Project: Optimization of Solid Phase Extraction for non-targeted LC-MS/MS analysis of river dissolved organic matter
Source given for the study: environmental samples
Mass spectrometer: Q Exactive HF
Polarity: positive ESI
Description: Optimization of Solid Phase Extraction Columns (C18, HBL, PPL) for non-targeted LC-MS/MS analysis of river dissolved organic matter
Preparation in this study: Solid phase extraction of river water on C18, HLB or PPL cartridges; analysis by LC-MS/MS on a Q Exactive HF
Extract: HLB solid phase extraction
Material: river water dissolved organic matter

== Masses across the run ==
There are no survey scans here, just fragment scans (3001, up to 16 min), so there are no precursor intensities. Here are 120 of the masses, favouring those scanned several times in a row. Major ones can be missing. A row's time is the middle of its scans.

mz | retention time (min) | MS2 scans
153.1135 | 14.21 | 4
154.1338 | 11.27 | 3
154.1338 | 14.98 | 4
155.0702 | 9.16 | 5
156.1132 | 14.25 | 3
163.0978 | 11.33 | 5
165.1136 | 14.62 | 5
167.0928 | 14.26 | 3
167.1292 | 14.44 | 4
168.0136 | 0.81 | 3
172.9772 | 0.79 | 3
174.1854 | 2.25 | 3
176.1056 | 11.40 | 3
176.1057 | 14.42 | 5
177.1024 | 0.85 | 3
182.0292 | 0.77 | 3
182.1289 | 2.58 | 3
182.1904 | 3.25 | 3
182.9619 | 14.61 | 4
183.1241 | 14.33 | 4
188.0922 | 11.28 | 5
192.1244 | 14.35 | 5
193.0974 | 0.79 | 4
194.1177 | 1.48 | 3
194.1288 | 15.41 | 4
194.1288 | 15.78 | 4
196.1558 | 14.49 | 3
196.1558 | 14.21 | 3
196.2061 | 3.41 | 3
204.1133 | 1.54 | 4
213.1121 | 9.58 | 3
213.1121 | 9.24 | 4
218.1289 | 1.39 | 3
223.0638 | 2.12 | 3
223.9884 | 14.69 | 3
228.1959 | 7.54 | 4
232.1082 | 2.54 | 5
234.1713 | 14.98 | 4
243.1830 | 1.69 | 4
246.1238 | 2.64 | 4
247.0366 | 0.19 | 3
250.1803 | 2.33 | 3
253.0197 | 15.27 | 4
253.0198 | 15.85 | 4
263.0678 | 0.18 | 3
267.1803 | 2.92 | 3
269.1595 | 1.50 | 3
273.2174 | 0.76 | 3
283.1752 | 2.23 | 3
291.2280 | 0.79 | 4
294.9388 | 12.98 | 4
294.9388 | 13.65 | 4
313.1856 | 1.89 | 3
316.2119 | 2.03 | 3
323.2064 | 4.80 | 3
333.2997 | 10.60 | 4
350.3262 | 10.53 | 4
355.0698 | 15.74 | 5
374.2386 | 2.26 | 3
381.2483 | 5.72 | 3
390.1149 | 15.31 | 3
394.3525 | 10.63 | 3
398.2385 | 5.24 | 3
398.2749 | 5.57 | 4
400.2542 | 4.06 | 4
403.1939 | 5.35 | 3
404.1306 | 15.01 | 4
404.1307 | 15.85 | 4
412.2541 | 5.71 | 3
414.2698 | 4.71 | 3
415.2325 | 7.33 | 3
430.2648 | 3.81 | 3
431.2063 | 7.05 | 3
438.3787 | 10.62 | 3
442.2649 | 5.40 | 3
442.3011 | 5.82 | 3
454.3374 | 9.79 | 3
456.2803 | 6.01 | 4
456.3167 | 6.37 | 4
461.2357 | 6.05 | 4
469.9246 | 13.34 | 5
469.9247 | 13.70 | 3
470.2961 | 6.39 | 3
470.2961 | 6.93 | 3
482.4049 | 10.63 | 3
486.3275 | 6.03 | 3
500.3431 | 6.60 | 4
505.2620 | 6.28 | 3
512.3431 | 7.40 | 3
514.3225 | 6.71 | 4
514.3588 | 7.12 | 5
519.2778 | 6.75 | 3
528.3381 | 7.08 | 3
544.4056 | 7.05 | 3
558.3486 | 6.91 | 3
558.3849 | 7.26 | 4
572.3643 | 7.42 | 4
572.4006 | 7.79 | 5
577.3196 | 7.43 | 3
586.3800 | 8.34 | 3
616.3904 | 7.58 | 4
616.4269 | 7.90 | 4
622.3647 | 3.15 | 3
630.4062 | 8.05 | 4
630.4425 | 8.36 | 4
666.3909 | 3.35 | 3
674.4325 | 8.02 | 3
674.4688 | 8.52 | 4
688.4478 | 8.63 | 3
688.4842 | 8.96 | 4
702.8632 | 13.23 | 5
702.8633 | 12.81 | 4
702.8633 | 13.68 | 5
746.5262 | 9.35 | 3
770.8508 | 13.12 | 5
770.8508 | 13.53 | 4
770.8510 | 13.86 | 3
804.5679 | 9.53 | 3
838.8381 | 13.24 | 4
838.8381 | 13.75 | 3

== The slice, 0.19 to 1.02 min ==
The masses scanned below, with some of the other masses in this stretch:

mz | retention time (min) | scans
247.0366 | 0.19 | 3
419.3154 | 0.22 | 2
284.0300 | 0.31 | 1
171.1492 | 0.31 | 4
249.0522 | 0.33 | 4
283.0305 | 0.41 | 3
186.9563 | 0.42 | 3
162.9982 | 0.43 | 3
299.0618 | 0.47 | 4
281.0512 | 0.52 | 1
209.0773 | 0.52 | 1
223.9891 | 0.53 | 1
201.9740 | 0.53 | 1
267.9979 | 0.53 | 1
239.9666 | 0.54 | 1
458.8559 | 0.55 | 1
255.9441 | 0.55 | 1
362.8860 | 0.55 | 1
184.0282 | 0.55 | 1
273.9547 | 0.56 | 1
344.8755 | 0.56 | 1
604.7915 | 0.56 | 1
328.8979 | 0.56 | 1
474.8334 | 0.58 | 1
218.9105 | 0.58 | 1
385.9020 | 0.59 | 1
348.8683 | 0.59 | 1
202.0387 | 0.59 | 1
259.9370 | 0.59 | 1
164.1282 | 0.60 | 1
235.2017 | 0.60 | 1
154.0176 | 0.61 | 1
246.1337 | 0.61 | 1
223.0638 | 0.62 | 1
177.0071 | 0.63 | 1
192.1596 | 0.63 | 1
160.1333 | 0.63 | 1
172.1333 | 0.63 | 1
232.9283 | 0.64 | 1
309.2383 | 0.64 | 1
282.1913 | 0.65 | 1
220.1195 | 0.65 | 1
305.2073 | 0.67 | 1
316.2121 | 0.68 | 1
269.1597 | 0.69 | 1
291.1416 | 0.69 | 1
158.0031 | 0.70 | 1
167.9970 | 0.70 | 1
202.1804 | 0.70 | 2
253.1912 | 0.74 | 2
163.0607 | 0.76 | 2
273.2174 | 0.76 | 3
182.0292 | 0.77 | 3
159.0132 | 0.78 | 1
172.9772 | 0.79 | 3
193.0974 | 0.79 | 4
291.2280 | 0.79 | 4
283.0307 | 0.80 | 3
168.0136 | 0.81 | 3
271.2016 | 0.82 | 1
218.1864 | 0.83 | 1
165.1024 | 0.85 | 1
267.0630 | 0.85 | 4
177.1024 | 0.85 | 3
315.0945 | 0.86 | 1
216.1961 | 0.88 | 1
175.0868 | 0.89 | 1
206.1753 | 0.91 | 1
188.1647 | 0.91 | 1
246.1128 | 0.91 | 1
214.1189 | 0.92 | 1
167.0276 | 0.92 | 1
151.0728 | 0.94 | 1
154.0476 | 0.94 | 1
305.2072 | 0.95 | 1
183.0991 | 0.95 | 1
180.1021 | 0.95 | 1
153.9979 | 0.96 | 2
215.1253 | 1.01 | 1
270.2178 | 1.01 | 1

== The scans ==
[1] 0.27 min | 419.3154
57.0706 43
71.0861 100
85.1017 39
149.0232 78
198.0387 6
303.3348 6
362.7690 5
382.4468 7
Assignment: By mass alone: 149.0232 C8H5O3+, 85.1017 C6H13+, 71.0861 C5H11+.

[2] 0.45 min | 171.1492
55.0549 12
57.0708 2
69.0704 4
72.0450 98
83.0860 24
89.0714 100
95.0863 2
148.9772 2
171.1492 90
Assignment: Likely formula C9H18N2O ([M+H]+, ion C9H19N2O+).
Annotated peaks:
171.1492: precursor
89.0714: C3H9N2O+ (loss of C6H10)
83.0860: C6H11+ (loss of C3H8N2O)
72.0450: C3H6NO+ (loss of C6H13N)
55.0549: C4H7+ (loss of C5H12N2O)
Ranked candidates for C9H18N2O [M+H]+:
24% 3-Cyclohexyl-1,1-dimethylurea, CN(C)C(=O)NC1CCCCC1
76% not listed

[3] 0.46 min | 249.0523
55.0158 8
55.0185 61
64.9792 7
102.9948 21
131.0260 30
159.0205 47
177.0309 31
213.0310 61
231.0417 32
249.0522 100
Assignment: Tentative composition C9H14O6P+.
Annotated peaks:
249.0522: precursor
231.0417: C9H12O5P+ (loss of H2O)
213.0310: C9H10O4P+ (loss of 2 H2O)
177.0309: C6H10O4P+ (loss of C3H4O2)
159.0205: C6H8O3P+ (loss of C3H6O3)
55.0185: C3H3O+ (loss of C6H11O5P)

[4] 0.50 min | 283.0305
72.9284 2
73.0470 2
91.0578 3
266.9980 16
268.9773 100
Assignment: Likely inorganic or metal-containing ion.

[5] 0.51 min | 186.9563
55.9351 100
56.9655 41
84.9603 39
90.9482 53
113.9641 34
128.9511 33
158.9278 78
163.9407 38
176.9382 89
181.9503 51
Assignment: Likely inorganic or metal-containing ion.

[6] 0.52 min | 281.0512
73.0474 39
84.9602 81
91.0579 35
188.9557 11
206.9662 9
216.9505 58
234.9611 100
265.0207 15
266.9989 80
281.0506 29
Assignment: Likely siloxane background ion. This scan alone may not settle the call.

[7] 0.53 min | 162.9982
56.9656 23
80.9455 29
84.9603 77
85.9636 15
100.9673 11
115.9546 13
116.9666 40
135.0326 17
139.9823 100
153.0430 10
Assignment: Likely inorganic or metal-containing ion.

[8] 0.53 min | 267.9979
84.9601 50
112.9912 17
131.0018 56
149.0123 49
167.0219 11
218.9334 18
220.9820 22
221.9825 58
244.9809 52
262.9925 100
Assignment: Probably not a sample metabolite as such: calcium adduct ion, CaC6H9N2O6Na+.

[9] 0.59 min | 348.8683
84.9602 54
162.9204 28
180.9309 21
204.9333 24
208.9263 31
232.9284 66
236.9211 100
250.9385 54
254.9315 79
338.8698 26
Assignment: Likely inorganic or metal-containing ion.

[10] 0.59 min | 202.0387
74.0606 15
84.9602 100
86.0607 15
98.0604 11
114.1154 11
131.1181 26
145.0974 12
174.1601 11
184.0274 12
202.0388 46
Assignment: Mass differences fit H2O to 184.0274. By mass alone: 98.0604 C5H8NO+.

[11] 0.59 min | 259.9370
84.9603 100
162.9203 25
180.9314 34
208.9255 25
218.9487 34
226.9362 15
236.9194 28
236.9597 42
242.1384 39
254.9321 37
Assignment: Likely inorganic or metal-containing ion.

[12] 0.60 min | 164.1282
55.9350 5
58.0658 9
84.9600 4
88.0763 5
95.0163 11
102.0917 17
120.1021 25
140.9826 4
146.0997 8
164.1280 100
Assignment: Tentative composition C7H18NO3+. The call may need more than this one scan.
Annotated peaks:
164.1280: precursor
120.1021: C5H14NO2+ (loss of C2H4O)
102.0917: C5H12NO+ (loss of C2H6O2)
88.0763: C4H10NO+ (loss of C3H8O2)
58.0658: C3H8N+ (loss of C4H10O3)
Ranked candidates for C7H18NO3 [M]+:
53% tris(2-hydroxyethyl)-methylazanium, C[N+](CCO)(CCO)CCO
47% not listed

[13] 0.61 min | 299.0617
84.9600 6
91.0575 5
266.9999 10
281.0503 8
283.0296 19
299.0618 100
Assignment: Likely metal adduct ion.

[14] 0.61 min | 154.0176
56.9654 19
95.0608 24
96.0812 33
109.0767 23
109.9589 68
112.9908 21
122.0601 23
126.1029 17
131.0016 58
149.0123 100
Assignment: No confident match or formula.

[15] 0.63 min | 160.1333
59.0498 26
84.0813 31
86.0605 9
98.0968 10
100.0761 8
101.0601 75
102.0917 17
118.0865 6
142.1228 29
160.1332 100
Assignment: Ion formula C8H18NO2+; adduct and structure open. May be an in-source fragment.
Annotated peaks:
160.1332: precursor
142.1228: C8H16NO+ (loss of H2O)
118.0865: C5H12NO2+ (loss of C3H6)
102.0917: C5H12NO+ (loss of C3H6O)
101.0601: C5H9O2+ (loss of C3H9N)
100.0761: C5H10NO+ (loss of C3H8O)
98.0968: C6H12N+ (loss of C2H6O2)
86.0605: C4H8NO+ (loss of C4H10O)
84.0813: C5H10N+ (loss of C3H8O2)
59.0498: C3H7O+ (loss of C5H11NO)

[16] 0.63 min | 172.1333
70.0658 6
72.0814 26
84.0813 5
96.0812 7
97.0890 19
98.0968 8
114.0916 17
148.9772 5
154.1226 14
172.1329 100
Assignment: Ion formula C9H18NO2+; adduct and structure open.
Annotated peaks:
172.1329: precursor
154.1226: C9H16NO+ (loss of H2O)
114.0916: C6H12NO+ (loss of C3H6O)
98.0968: C6H12N+ (loss of C3H6O2)
96.0812: C6H10N+ (loss of C3H8O2)
84.0813: C5H10N+ (loss of C4H8O2)
72.0814: C4H10N+ (loss of C5H8O2)
70.0658: C4H8N+ (loss of C5H10O2)

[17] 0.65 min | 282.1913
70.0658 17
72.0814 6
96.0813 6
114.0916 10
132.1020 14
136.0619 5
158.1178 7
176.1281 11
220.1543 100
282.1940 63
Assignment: By mass alone: 132.1020 C6H14NO2+. Tentative formulas, best first: C12H28NO6+ 0.47.

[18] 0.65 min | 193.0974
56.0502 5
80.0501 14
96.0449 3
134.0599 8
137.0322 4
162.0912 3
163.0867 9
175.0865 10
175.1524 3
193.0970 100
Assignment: Likely formula C10H12N2O2 ([M+H]+, ion C10H13N2O2+).
Annotated peaks:
193.0970: precursor
175.0865: C10H11N2O+ (loss of H2O)
163.0867: C9H11N2O+ (loss of CH2O)
134.0599: C8H8NO+ (loss of C2H5NO)
96.0449: C5H6NO+ (loss of C5H7NO)
80.0501: C5H6N+ (loss of C5H7NO2)
56.0502: C3H6N+ (loss of C7H7NO2)
Ranked candidates for C10H12N2O2 [M+H]+:
25% 3-Hydroxycotinine, CN1C(=O)C(O)CC1c1cccnc1
75% not listed

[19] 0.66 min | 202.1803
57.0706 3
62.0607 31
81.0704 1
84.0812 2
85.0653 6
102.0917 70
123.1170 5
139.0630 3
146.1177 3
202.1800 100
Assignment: [M+H]+ of 4-Hydroxy-1-(2-hydroxyethyl)-2,2,6,6-tetramethylpiperidine (C11H23NO2); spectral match. CC1(C)CC(O)CC(C)(C)N1CCO.
Annotated peaks:
202.1800: precursor
146.1177: C7H16NO2+ (loss of C4H8)
123.1170: C9H15+
102.0917: C5H12NO+ (loss of C6H12O)
85.0653: C5H9O+ (loss of C6H15NO)
84.0812: C5H10N+ tetrahydropyridinium (piperidine type)
81.0704: C6H9+
62.0607: C2H8NO+ (loss of C9H16O)
57.0706: C4H9+ (loss of C7H15NO2)

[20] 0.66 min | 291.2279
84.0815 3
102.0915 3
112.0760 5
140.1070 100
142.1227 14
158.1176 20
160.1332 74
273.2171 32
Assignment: Likely formula C14H30N2O4 ([M+H]+, ion C14H31N2O4+).
Annotated peaks:
273.2171: C14H29N2O3+ (loss of H2O)
160.1332: C8H18NO2+ (loss of C6H13NO2)
158.1176: C8H16NO2+ (loss of C6H15NO2)
142.1227: C8H16NO+ (loss of C6H15NO3)
140.1070: C8H14NO+
112.0760: C6H10NO+

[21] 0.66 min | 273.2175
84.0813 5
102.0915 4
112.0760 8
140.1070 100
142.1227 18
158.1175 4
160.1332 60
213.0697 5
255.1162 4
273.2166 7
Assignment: Comes out with scan 20, and together they fit one molecule, C14H30N2O4, as [M+H]+ there and [M+H-H2O]+ here. The ion is then C14H29N2O3+.
Annotated peaks:
273.2166: precursor
160.1332: C8H18NO2+ (loss of C6H11NO)
142.1227: C8H16NO+ (loss of C6H13NO2)
140.1070: C8H14NO+ (loss of C6H15NO2)
112.0760: C6H10NO+ (loss of C8H19NO2)
84.0813: C5H10N+ (loss of C9H19NO3)

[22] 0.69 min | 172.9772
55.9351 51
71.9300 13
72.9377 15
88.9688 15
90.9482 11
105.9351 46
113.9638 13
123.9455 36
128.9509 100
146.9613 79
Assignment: Likely inorganic or metal-containing ion.

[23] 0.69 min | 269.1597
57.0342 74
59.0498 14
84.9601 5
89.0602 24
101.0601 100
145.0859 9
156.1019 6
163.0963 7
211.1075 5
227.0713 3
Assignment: Likely formula C11H24O7 ([M+H]+, ion C11H25O7+).
Annotated peaks:
163.0963: C7H15O4+ (loss of C4H10O3)
145.0859: C7H13O3+
101.0601: C5H9O2+
89.0602: C4H9O2+ (loss of C7H16O5)
59.0498: C3H7O+
57.0342: C3H5O+
Ranked candidates for C11H24O7 [M+H]+:
21% 1,3-bis[2-(2-hydroxyethoxy)ethoxy]propan-2-ol, OCCOCCOCC(O)COCCOCCO
9% 2-[2-[2,3-bis(2-hydroxyethoxy)propoxy]ethoxy]ethanol, OCCOCCOCC(COCCO)OCCO
7% 2-[2-[1,3-bis(2-hydroxyethoxy)propan-2-yloxy]ethoxy]ethanol, OCCOCCOC(COCCO)COCCO
3% OCCOCCOCC(CO)OCCOCCO (in silico)
60% not listed

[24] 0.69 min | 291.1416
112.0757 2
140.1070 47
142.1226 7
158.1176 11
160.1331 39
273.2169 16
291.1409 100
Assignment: Appears at about the same time as scan 23, and together they fit one molecule, C11H24O7, as [M+H]+ there and [M+Na]+ here. The ion is then C11H24NaO7+.

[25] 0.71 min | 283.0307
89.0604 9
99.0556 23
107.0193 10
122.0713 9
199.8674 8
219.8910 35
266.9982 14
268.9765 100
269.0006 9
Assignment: Probably not a sample metabolite as such: iron adduct ion, FeC8H19O5S+.

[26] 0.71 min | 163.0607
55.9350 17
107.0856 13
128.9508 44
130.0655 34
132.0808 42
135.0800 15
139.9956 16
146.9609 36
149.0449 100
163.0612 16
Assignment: Likely siloxane background ion. This scan alone may not settle the call.

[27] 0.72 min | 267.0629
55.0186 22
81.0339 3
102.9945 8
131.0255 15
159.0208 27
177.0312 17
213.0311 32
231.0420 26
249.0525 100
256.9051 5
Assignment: Tentatively 3-[bis(2-carboxyethyl)phosphoryl]propanoic acid, O=C(O)CCP(=O)(CCC(=O)O)CCC(=O)O (C9H15O7P, [M+H]+). Class: Carboxylic acids and derivatives.
Annotated peaks:
249.0525: C9H14O6P+ (loss of H2O)
231.0420: C9H12O5P+ (loss of 2 H2O)
213.0311: C9H10O4P+ (loss of 3 H2O)
177.0312: C6H10O4P+ (loss of C3H6O3)
159.0208: C6H8O3P+ (loss of C3H8O4)
55.0186: C3H3O+
Ranked candidates for C9H15O7P [M+H]+:
55% 3-[bis(2-carboxyethyl)phosphoryl]propanoic acid, O=C(O)CCP(=O)(CCC(=O)O)CCC(=O)O
45% not listed

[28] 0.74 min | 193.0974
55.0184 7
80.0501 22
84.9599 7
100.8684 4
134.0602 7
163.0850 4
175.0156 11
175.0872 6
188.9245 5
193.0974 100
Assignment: Likely formula C10H12N2O2 ([M+H]+, ion C10H13N2O2+).
Annotated peaks:
193.0974: precursor
175.0872: C10H11N2O+ (loss of H2O)
134.0602: C8H8NO+ (loss of C2H5NO)
80.0501: C5H6N+ (loss of C5H7NO2)
55.0184: C3H3O+ (loss of C7H10N2O)
Ranked candidates for C10H12N2O2 [M+H]+:
21% 3-Hydroxycotinine, CN1C(=O)C(O)CC1c1cccnc1
4% n'-hydroxymethylnorcotinine, O=C1CCC(c2cccnc2)N1CO
75% not listed

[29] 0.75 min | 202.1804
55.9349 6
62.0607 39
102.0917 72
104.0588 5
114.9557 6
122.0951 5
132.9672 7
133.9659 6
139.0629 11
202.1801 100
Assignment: Likely 4-Hydroxy-1-(2-hydroxyethyl)-2,2,6,6-tetramethylpiperidine, CC1(C)CC(O)CC(C)(C)N1CCO (C11H23NO2, [M+H]+). Class: Piperidines. This scan alone may not settle the call.
Annotated peaks:
202.1801: precursor
102.0917: C5H12NO+ (loss of C6H12O)
62.0607: C2H8NO+ (loss of C9H16O)
Ranked candidates for C11H23NO2 [M+H]+:
73% 4-Hydroxy-1-(2-hydroxyethyl)-2,2,6,6-tetramethylpiperidine, CC1(C)CC(O)CC(C)(C)N1CCO
4% 1-(2-hydroxyethyl)-2,2,5,6-tetramethylpiperidin-4-ol, CC1C(O)CC(C)(C)N(CCO)C1C
3% 1-(2-hydroxyethyl)-2,2,5,5-tetramethylpiperidin-4-ol, CC1(C)CN(CCO)C(C)(C)CC1O
20% not listed

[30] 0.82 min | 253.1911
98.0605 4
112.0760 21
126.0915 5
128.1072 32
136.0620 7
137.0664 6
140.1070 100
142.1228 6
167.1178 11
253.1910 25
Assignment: Ion formula C14H25N2O2+; adduct and structure open.
Annotated peaks:
253.1910: precursor
167.1178: C9H15N2O+ (loss of C5H10O)
142.1228: C8H16NO+ (loss of C6H9NO)
140.1070: C8H14NO+ (loss of C6H11NO)
128.1072: C7H14NO+ (loss of C7H11NO)
126.0915: C7H12NO+ (loss of C7H13NO)
112.0760: C6H10NO+ (loss of C8H15NO)

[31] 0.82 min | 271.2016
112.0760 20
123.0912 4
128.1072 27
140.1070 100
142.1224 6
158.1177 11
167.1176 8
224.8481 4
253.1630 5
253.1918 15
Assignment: Likely formula C14H26N2O3 ([M+H]+, ion C14H27N2O3+).
Annotated peaks:
253.1918: C14H25N2O2+ (loss of H2O)
167.1176: C9H15N2O+ (loss of C5H12O2)
158.1177: C8H16NO2+ (loss of C6H11NO)
142.1224: C8H16NO+ (loss of C6H11NO2)
140.1070: C8H14NO+ (loss of C6H13NO2)
128.1072: C7H14NO+ (loss of C7H13NO2)
123.0912: C7H11N2+ (loss of C7H16O3)
112.0760: C6H10NO+ (loss of C8H17NO2)

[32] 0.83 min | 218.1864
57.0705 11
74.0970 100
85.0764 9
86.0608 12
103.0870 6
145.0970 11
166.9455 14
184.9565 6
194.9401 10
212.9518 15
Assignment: By mass alone: 145.0970 C6H13N2O2+, 103.0870 C4H11N2O+, 85.0764 C4H9N2+, 74.0970 C4H12N+. Tentative formulas, best first: C10H24N3O2+ 0.20.

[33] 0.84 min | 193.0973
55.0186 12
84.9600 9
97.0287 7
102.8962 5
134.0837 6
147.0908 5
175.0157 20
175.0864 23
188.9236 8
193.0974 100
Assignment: Tentative composition C10H13N2O2+.
Annotated peaks:
193.0974: precursor
175.0864: C10H11N2O+ (loss of H2O)
134.0837: C8H10N2+•
97.0287: C5H5O2+ (loss of C5H8N2)
55.0186: C3H3O+ (loss of C7H10N2O)
Ranked candidates for C10H12N2O2 [M+H]+:
19% 3-(6,7-dihydro-5H-cyclopenta[b]pyrazin-3-yl)propanoic acid, O=C(O)CCc1cnc2c(n1)CCC2
81% not listed

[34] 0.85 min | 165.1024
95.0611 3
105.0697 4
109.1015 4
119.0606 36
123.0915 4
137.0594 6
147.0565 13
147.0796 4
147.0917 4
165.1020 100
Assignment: Ion formula C9H13N2O+; adduct and structure open.
Annotated peaks:
165.1020: precursor
147.0917: C9H11N2+ (loss of H2O)
123.0915: C7H11N2+ (loss of C2H2O)
119.0606: C7H7N2+ (loss of C2H6O)
109.1015: C8H13+ (loss of CN2O)
105.0697: C8H9+ (loss of CH4N2O)
95.0611: C5H7N2+ (loss of C4H6O)

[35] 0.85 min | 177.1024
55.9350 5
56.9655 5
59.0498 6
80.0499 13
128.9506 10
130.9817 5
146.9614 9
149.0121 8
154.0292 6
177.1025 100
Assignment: Tentatively cotinine, CN1C(=O)CCC1c1cccnc1 (C10H12N2O, [M+H]+).

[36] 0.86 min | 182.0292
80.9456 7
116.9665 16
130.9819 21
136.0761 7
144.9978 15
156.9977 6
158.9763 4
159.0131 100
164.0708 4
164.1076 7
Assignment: Likely inorganic or metal-containing ion. This scan alone may not settle the call.

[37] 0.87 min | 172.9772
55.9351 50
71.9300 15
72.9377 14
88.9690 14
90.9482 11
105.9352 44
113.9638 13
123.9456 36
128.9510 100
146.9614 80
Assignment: Likely inorganic or metal-containing ion.

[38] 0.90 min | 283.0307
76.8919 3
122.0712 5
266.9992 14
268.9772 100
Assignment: Likely inorganic or metal-containing ion.

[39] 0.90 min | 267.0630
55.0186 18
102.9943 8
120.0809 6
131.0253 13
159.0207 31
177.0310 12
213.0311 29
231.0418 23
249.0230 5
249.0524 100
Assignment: Tentatively 3-[bis(2-carboxyethyl)phosphoryl]propanoic acid, O=C(O)CCP(=O)(CCC(=O)O)CCC(=O)O (C9H15O7P, [M+H]+). Class: Carboxylic acids and derivatives.
Annotated peaks:
249.0524: C9H14O6P+ (loss of H2O)
231.0418: C9H12O5P+ (loss of 2 H2O)
213.0311: C9H10O4P+ (loss of 3 H2O)
177.0310: C6H10O4P+ (loss of C3H6O3)
159.0207: C6H8O3P+ (loss of C3H8O4)
55.0186: C3H3O+
Ranked candidates for C9H15O7P [M+H]+:
55% 3-[bis(2-carboxyethyl)phosphoryl]propanoic acid, O=C(O)CCP(=O)(CCC(=O)O)CCC(=O)O
45% not listed

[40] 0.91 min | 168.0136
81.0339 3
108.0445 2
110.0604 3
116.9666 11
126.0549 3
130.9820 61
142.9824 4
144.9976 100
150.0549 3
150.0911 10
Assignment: Likely inorganic or metal-containing ion. This scan alone may not settle the call.

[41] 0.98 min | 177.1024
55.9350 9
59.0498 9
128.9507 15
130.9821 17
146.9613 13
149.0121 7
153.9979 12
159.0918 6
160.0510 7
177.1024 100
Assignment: Likely formula C10H12N2O ([M+H]+, ion C10H13N2O+).

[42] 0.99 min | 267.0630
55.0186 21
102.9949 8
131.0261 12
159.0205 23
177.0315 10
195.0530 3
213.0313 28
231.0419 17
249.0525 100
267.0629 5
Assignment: Tentatively 3-[bis(2-carboxyethyl)phosphoryl]propanoic acid, O=C(O)CCP(=O)(CCC(=O)O)CCC(=O)O (C9H15O7P, [M+H]+). Class: Carboxylic acids and derivatives.
Annotated peaks:
267.0629: precursor
249.0525: C9H14O6P+ (loss of H2O)
231.0419: C9H12O5P+ (loss of 2 H2O)
213.0313: C9H10O4P+ (loss of 3 H2O)
177.0315: C6H10O4P+ (loss of C3H6O3)
159.0205: C6H8O3P+ (loss of C3H8O4)
55.0186: C3H3O+
Ranked candidates for C9H15O7P [M+H]+:
55% 3-[bis(2-carboxyethyl)phosphoryl]propanoic acid, O=C(O)CCP(=O)(CCC(=O)O)CCC(=O)O
45% not listed

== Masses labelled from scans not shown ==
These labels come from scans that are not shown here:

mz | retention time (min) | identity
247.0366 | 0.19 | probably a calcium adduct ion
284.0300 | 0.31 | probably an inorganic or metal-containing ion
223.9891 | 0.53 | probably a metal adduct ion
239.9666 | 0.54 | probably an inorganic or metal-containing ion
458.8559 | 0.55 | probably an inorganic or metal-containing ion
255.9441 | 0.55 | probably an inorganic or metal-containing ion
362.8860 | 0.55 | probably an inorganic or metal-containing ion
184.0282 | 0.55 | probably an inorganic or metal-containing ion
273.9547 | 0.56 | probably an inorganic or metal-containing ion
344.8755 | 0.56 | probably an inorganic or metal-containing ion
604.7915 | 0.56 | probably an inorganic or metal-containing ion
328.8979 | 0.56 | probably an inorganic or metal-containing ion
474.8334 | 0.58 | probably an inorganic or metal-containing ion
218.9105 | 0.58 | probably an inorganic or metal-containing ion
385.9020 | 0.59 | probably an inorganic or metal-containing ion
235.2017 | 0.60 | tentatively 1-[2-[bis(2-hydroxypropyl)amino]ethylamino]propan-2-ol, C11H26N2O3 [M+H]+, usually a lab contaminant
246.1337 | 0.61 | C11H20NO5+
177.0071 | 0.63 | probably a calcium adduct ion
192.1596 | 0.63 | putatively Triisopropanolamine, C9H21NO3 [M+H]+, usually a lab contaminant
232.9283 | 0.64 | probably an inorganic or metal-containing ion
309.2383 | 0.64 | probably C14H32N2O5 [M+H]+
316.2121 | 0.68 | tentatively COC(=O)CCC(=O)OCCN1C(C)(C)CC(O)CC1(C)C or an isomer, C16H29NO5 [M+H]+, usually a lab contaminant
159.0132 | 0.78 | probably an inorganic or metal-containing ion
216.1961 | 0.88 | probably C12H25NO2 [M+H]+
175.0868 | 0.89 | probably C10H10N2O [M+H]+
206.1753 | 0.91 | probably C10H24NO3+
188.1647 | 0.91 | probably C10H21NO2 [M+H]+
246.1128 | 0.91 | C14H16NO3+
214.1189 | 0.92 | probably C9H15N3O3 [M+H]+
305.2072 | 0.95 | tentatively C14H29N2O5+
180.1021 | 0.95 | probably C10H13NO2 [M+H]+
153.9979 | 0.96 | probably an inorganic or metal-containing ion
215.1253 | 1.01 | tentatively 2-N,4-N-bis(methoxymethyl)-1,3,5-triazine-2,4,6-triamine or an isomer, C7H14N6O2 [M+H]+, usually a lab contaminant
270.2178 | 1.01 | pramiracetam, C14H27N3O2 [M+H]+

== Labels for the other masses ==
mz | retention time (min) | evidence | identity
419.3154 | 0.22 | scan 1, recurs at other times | unknown (perhaps background, or a peak's tail)
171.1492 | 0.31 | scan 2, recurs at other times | probably C9H18N2O [M+H]+ (perhaps background, or a peak's tail)
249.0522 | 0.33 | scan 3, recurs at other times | tentatively C9H14O6P+ (perhaps background, or a peak's tail)
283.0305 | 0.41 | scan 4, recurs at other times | probably an inorganic or metal-containing ion (perhaps background, or a peak's tail)
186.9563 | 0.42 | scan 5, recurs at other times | probably an inorganic or metal-containing ion (perhaps background, or a peak's tail)
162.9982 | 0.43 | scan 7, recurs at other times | probably an inorganic or metal-containing ion (perhaps background, or a peak's tail)
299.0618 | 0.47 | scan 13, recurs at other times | probably a metal adduct ion (perhaps background, or a peak's tail)
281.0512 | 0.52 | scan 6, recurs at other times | probably a siloxane background ion (perhaps background, or a peak's tail)
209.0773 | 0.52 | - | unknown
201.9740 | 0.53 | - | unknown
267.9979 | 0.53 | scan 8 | probably a calcium adduct ion
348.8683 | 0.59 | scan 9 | probably an inorganic or metal-containing ion
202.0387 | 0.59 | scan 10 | unknown
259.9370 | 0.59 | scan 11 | probably an inorganic or metal-containing ion
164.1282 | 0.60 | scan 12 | tentatively C7H18NO3+
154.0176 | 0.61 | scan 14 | unknown
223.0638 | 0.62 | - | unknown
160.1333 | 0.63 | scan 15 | C8H18NO2+
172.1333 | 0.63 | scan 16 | C9H18NO2+
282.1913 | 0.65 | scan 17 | unknown
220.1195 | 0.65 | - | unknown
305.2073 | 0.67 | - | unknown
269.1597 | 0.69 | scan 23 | probably C11H24O7 [M+H]+
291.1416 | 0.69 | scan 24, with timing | probably [M+Na]+ of the molecule that gives 269.1597 (C11H24O7)
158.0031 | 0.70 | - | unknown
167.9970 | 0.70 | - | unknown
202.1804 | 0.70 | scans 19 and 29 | putatively 4-Hydroxy-1-(2-hydroxyethyl)-2,2,6,6-tetramethylpiperidine, C11H23NO2 [M+H]+, usually a lab contaminant
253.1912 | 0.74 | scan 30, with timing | probably [M+H-H2O]+ of the molecule that gives 271.2016 (C14H26N2O3)
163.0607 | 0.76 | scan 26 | probably a siloxane background ion
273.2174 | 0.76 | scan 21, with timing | probably [M+H-H2O]+ of the molecule that gives 291.2280 (C14H30N2O4)
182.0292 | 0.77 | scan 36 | probably an inorganic or metal-containing ion
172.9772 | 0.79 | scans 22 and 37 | probably an inorganic or metal-containing ion
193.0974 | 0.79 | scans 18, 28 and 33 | probably C10H12N2O2 [M+H]+
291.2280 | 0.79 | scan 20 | probably C14H30N2O4 [M+H]+
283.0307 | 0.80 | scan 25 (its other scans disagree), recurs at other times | probably an iron adduct ion (perhaps background, or a peak's tail)
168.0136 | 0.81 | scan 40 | probably an inorganic or metal-containing ion
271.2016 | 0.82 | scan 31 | probably C14H26N2O3 [M+H]+
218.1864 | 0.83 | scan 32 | unknown
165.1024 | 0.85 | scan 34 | C9H13N2O+
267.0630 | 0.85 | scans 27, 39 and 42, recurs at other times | tentatively 3-[bis(2-carboxyethyl)phosphoryl]propanoic acid, C9H15O7P [M+H]+ (perhaps background, or a peak's tail)
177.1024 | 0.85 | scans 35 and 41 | tentatively cotinine, C10H12N2O [M+H]+
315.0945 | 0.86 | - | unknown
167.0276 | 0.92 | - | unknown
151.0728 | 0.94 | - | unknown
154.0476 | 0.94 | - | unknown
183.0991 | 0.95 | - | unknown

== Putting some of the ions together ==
- At 0.69 min, 2 masses probably come from one molecule, C11H24O7: 269.1597 [M+H]+ and 291.1416 [M+Na]+.
- At 0.79 min, 2 masses probably come from one molecule, C14H30N2O4: 291.2280 [M+H]+ and 273.2174 [M+H-H2O]+.
- At 0.82 min, 2 masses probably come from one molecule, C14H26N2O3: 271.2016 [M+H]+ and 253.1912 [M+H-H2O]+.